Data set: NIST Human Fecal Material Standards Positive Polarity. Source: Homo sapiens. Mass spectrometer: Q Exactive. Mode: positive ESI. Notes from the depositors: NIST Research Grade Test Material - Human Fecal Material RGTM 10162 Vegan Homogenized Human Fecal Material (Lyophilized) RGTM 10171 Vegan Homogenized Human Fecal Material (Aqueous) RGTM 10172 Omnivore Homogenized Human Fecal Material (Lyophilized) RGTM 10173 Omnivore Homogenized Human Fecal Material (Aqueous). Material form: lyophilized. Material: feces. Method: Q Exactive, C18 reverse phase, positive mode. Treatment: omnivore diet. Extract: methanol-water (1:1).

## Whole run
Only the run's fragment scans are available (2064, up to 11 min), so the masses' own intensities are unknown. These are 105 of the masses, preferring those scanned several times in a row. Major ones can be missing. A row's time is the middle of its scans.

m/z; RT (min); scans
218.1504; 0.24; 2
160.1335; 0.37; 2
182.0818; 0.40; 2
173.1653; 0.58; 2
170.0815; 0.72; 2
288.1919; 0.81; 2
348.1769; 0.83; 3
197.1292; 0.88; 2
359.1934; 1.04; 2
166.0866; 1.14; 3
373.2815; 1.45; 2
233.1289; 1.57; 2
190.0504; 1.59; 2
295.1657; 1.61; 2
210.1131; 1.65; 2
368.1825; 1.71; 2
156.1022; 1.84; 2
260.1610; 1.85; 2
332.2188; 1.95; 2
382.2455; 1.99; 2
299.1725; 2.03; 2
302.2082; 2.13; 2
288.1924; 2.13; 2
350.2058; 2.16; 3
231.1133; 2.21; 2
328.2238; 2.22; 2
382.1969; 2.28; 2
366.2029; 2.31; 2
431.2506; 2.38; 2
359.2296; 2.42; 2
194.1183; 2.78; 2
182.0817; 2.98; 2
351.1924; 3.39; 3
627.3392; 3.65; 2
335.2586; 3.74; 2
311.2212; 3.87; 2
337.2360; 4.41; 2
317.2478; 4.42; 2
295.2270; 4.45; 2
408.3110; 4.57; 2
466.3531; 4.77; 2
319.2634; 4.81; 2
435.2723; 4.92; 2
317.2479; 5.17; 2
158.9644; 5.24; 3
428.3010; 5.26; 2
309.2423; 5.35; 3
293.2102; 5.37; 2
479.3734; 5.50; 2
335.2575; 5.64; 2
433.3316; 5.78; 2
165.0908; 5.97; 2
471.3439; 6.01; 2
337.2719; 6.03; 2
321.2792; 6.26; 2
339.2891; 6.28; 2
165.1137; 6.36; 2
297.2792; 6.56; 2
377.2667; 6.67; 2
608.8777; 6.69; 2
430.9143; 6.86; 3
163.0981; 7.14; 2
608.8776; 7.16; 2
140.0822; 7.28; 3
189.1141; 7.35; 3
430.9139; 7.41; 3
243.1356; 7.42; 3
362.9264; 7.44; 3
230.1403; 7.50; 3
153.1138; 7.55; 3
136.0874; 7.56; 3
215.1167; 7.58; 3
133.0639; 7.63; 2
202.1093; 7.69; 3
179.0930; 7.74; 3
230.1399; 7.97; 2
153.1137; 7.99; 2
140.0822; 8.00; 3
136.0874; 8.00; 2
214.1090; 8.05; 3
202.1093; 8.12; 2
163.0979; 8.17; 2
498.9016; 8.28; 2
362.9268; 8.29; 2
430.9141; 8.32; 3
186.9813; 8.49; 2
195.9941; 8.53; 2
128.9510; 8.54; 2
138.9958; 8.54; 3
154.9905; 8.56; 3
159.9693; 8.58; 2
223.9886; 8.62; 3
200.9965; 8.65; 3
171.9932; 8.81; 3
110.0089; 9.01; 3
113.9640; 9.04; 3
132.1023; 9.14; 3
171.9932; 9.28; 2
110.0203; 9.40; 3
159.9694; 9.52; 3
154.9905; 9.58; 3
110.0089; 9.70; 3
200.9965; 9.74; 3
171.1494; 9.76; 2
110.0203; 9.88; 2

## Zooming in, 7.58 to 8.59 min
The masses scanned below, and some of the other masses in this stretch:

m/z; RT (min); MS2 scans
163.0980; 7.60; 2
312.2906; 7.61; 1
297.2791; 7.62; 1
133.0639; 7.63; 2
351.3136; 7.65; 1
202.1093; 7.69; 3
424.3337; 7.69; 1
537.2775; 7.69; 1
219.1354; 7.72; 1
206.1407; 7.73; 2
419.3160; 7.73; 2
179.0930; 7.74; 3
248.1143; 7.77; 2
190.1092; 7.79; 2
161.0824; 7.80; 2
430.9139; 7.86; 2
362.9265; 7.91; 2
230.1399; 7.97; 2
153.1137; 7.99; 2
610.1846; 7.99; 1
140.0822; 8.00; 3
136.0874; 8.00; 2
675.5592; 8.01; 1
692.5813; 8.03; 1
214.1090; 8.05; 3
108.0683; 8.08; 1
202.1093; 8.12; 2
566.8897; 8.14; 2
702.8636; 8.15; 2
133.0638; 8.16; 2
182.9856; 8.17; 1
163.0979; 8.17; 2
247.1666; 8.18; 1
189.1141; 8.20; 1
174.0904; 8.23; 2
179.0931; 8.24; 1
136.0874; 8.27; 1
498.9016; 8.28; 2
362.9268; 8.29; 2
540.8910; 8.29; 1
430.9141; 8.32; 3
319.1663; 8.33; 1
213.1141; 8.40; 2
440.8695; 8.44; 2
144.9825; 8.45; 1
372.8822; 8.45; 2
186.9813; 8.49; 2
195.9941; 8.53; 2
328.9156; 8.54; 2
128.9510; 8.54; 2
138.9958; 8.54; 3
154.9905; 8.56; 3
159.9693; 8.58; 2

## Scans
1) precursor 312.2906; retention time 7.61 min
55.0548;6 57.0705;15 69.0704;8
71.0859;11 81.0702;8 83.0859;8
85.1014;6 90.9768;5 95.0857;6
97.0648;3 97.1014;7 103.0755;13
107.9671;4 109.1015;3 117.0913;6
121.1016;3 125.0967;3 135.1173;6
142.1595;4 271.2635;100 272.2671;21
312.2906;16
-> Best ion formula, uncertain: C19H38NO2+. (p = 0.70).
Peak assignments:
  55.0548 = C4H7+
  57.0705 = C4H9+
  69.0704 = C5H9+
  71.0859 = C5H11+
  81.0702 = C6H9+
  83.0859 = C6H11+
  85.1014 = C6H13+
  95.0857 = C7H11+
  97.1014 = C7H13+
  103.0755 = C5H11O2+
  117.0913 = C6H13O2+
  135.1173 = C10H15+
  271.2635 = C17H35O2+ loss of C2H3N
  312.2906 = precursor

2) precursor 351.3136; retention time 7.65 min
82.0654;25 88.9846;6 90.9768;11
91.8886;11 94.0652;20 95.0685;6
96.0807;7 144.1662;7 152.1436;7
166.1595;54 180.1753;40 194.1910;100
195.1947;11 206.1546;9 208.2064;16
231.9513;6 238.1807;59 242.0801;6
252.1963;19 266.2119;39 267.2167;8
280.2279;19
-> By mass alone: 166.1595 C11H20N+, 152.1436 C10H18N+, 96.0807 C6H10N+, 94.0652 C6H8N+, 82.0654 C5H8N+. Formula: undetermined. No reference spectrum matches.

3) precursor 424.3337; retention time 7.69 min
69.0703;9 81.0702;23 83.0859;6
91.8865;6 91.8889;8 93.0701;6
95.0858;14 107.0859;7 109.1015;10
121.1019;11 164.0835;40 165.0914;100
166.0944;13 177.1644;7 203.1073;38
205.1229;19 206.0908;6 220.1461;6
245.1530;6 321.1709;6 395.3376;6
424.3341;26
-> By mass alone: 121.1019 C9H13+, 109.1015 C8H13+, 107.0859 C8H11+, 95.0858 C7H11+, 93.0701 C7H9+, 83.0859 C6H11+, 81.0702 C6H9+, 69.0703 C5H9+. Formula: undetermined. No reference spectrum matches.

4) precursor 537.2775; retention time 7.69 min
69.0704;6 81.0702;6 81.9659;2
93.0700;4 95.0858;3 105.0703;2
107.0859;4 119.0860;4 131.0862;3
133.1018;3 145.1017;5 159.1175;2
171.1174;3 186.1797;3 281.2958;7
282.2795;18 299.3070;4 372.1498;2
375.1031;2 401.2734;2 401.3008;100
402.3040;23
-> By mass alone: 81.0702 C6H9+, 69.0704 C5H9+. Formula: undetermined. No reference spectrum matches.

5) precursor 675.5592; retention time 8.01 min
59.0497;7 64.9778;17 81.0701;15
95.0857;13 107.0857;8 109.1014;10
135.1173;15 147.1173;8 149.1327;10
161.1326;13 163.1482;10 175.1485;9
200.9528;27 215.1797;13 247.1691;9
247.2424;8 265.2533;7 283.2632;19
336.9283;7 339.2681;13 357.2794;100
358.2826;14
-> Best ion formula, uncertain: C42H75O6+. Another ion of the same compound would help confirm this. (p = 0.61).
Peak assignments:
  59.0497 = C3H7O+
  81.0701 = C6H9+
  95.0857 = C7H11+
  107.0857 = C8H11+
  109.1014 = C8H13+
  135.1173 = C10H15+
  147.1173 = C11H15+
  149.1327 = C11H17+
  161.1326 = C12H17+
  163.1482 = C12H19+
  175.1485 = C13H19+
  215.1797 = C16H23+
  247.1691 = C16H23O2+
  247.2424 = C18H31+
  265.2533 = C18H33O+
  283.2632 = C18H35O2+
  339.2681 = C24H35O+
  357.2794 = C24H37O2+

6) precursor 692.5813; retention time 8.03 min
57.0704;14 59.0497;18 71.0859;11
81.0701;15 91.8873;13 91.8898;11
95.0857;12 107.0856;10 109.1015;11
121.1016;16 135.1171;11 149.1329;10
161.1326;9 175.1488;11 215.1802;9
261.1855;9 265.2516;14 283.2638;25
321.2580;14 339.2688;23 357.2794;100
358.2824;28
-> C42H78NO6+; most likely C42H74O6 as [M+NH4]+. No structure assigned. (p = 0.75).
Peak assignments:
  57.0704 = C4H9+
  59.0497 = C3H7O+
  71.0859 = C5H11+
  81.0701 = C6H9+
  95.0857 = C7H11+
  107.0856 = C8H11+
  109.1015 = C8H13+
  121.1016 = C9H13+
  135.1171 = C10H15+
  149.1329 = C11H17+
  161.1326 = C12H17+
  175.1488 = C13H19+
  215.1802 = C16H23+
  261.1855 = C17H25O2+
  283.2638 = C18H35O2+
  321.2580 = C24H33+
  339.2688 = C24H35O+
  357.2794 = C24H37O2+
Chance of each structure for C42H74O6 [M+NH4]+:
  CCCCCCC(O)CCCCCCCCCCC(=O)OC1CCC2(C)C(C1)CC(O)C1C2CCC2(C)C(C(C)CCC(=O)O)CCC12 (in silico), p=5%
  CCCCCCC(O)CCCCCCCCCCC(=O)OC1CCC2(C)C(CCC3C2CC(O)C2(C)C(C(C)CCC(=O)O)CCC32)C1 (in silico), p=5%
  none of these, p=90%

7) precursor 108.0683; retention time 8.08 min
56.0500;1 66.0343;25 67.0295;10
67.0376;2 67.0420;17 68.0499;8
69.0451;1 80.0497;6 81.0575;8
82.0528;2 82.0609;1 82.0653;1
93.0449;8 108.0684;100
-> Neutral losses: HCN to 81.0575. By mass alone: 93.0449 C5H5N2+, 80.0497 C5H6N+, 68.0499 C4H6N+, 67.0295 C3H3N2+, 66.0343 C4H4N+. Formula: undetermined. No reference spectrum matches.

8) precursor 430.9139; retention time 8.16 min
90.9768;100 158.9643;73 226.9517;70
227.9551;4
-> Likely salt cluster ion. (p = 0.84)

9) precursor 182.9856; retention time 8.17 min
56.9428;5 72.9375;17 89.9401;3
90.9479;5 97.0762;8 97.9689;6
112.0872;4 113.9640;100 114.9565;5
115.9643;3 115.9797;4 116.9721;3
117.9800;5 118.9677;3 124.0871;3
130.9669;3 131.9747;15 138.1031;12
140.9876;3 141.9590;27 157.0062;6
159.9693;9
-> Likely inorganic or metal-containing ion. (p = 0.80)

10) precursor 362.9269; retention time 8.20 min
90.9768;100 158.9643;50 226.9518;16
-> Likely salt cluster ion. (p = 0.94)

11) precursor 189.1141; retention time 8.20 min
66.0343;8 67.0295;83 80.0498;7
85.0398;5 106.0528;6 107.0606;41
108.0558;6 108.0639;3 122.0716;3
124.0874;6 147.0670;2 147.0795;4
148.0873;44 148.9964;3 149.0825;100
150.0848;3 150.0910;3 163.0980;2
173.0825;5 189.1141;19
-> Best ion formula, uncertain: C10H13N4+. Possibly formed in the source. (p = 0.75).
Peak assignments:
  66.0343 = C4H4N+
  67.0295 = C3H3N2+
  80.0498 = C5H6N+
  107.0606 = C6H7N2+ loss of C4H6N2
  108.0558 = C5H6N3+ loss of C5H7N
  124.0874 = C6H10N3+ loss of C4H3N
  148.0873 = C8H10N3+ loss of C2H3N
  149.0825 = C7H9N4+ loss of C3H4
  173.0825 = C9H9N4+ loss of CH4
  189.1141 = precursor

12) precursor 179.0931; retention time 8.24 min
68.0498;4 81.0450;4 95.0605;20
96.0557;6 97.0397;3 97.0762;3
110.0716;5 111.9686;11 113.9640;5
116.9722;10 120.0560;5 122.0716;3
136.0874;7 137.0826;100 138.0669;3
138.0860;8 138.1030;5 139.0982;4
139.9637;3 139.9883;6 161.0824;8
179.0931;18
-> C8H11N4O+; most likely C8H10N4O as [M+H]+. No structure assigned. (p = 0.84).
Peak assignments:
  81.0450 = C4H5N2+ loss of C4H6N2O
  95.0605 = C5H7N2+ loss of C3H4N2O
  96.0557 = C4H6N3+ loss of C4H5NO
  110.0716 = C5H8N3+ loss of C3H3NO
  120.0560 = C6H6N3+ loss of C2H5NO
  136.0874 = C7H10N3+ loss of HNCO
  137.0826 = C6H9N4+ loss of C2H2O
  161.0824 = C8H9N4+ loss of H2O
  179.0931 = precursor

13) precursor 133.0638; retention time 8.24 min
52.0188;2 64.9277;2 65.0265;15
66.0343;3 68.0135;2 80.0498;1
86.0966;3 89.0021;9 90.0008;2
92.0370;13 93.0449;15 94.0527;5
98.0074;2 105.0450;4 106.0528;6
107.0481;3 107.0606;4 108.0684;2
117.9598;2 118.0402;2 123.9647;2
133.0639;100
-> Neutral losses: HCN to 106.0528. By mass alone: 118.0402 C6H4N3+, 105.0450 C6H5N2+, 93.0449 C5H5N2+, 86.0966 C5H12N+, 66.0343 C4H4N+. Often a marker: 86.0966 (leucine or isoleucine immonium); isomers are possible. Formula: undetermined. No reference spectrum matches.

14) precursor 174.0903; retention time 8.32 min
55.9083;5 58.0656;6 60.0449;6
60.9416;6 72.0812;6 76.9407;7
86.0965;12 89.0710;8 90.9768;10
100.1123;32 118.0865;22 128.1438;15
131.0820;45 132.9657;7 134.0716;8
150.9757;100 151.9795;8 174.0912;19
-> By mass alone: 134.0716 C7H8N3+, 100.1123 C6H14N+, 86.0965 C5H12N+, 72.0812 C4H10N+, 60.0449 C2H6NO+, 58.0656 C3H8N+. Formula: undetermined. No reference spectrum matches.

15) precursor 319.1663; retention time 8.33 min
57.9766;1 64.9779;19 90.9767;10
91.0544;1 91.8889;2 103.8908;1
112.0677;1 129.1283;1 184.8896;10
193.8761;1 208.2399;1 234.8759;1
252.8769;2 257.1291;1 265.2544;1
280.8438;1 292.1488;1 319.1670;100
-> By mass alone: 129.1283 C8H17O+, 91.0544 C7H7+. Formula: undetermined. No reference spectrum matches.

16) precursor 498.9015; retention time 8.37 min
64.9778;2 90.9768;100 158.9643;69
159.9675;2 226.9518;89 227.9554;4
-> Likely salt cluster ion. (p = 0.96)

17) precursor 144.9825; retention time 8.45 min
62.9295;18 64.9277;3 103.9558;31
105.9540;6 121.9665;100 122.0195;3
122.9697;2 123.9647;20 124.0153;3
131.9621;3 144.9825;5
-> Likely inorganic or metal-containing ion. (p = 0.80)

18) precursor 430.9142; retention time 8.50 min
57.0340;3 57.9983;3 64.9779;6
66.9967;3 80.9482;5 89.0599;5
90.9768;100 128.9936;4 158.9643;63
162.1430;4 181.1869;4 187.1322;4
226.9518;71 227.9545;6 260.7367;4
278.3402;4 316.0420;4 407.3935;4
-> Likely salt cluster ion. (p = 0.84)

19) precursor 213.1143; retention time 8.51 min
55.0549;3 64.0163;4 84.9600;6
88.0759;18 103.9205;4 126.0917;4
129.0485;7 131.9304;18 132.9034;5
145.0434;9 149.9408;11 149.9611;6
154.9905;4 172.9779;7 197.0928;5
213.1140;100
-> By mass alone: 55.0549 C4H7+. Formula: undetermined. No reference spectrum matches.

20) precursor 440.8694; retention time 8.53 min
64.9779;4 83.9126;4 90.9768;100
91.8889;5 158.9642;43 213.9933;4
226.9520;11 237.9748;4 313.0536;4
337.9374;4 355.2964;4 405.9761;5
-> Likely inorganic or metal-containing ion. (p = 0.80)

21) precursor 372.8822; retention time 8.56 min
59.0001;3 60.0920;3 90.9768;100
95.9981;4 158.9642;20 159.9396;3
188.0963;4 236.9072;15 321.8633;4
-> Likely inorganic or metal-containing ion. (p = 0.80)

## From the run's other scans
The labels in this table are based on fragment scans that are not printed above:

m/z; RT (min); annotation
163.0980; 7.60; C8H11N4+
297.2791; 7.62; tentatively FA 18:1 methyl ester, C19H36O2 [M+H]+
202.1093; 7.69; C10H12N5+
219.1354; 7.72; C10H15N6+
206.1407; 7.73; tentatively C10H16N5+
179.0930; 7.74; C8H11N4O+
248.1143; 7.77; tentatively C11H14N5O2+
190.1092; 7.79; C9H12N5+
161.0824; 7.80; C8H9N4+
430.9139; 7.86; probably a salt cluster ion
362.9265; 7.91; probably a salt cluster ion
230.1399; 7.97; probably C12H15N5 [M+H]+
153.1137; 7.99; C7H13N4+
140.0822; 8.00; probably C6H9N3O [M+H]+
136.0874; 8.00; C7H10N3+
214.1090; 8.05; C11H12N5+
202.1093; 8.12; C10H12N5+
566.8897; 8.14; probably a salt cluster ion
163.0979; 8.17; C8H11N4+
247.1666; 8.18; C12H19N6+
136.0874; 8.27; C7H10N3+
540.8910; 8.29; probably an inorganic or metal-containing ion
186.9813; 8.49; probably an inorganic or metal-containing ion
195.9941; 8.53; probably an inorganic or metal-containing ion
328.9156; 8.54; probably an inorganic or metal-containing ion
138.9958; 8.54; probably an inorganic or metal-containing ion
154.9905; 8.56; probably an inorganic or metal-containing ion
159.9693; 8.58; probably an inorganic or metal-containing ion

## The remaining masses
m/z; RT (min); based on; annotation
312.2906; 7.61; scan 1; tentatively C19H38NO2+
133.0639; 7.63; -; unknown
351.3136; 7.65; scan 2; unknown
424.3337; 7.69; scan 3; unknown
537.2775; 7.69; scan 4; unknown
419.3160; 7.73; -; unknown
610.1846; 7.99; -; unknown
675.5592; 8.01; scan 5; tentatively C42H75O6+
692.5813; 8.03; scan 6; probably C42H74O6 [M+NH4]+
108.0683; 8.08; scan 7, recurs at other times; unknown (perhaps background, or a peak's tail)
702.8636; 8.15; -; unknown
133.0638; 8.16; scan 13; unknown
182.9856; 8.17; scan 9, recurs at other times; probably an inorganic or metal-containing ion (perhaps background, or a peak's tail)
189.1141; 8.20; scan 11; tentatively C10H13N4+
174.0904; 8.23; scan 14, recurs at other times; unknown (perhaps background, or a peak's tail)
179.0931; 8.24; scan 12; probably C8H10N4O [M+H]+
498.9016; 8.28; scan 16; probably a salt cluster ion
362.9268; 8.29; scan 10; probably a salt cluster ion
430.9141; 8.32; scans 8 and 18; probably a salt cluster ion
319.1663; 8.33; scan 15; unknown
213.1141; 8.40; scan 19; unknown
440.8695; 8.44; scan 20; probably an inorganic or metal-containing ion
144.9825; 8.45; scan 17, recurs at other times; probably an inorganic or metal-containing ion (perhaps background, or a peak's tail)
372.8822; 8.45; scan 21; probably an inorganic or metal-containing ion
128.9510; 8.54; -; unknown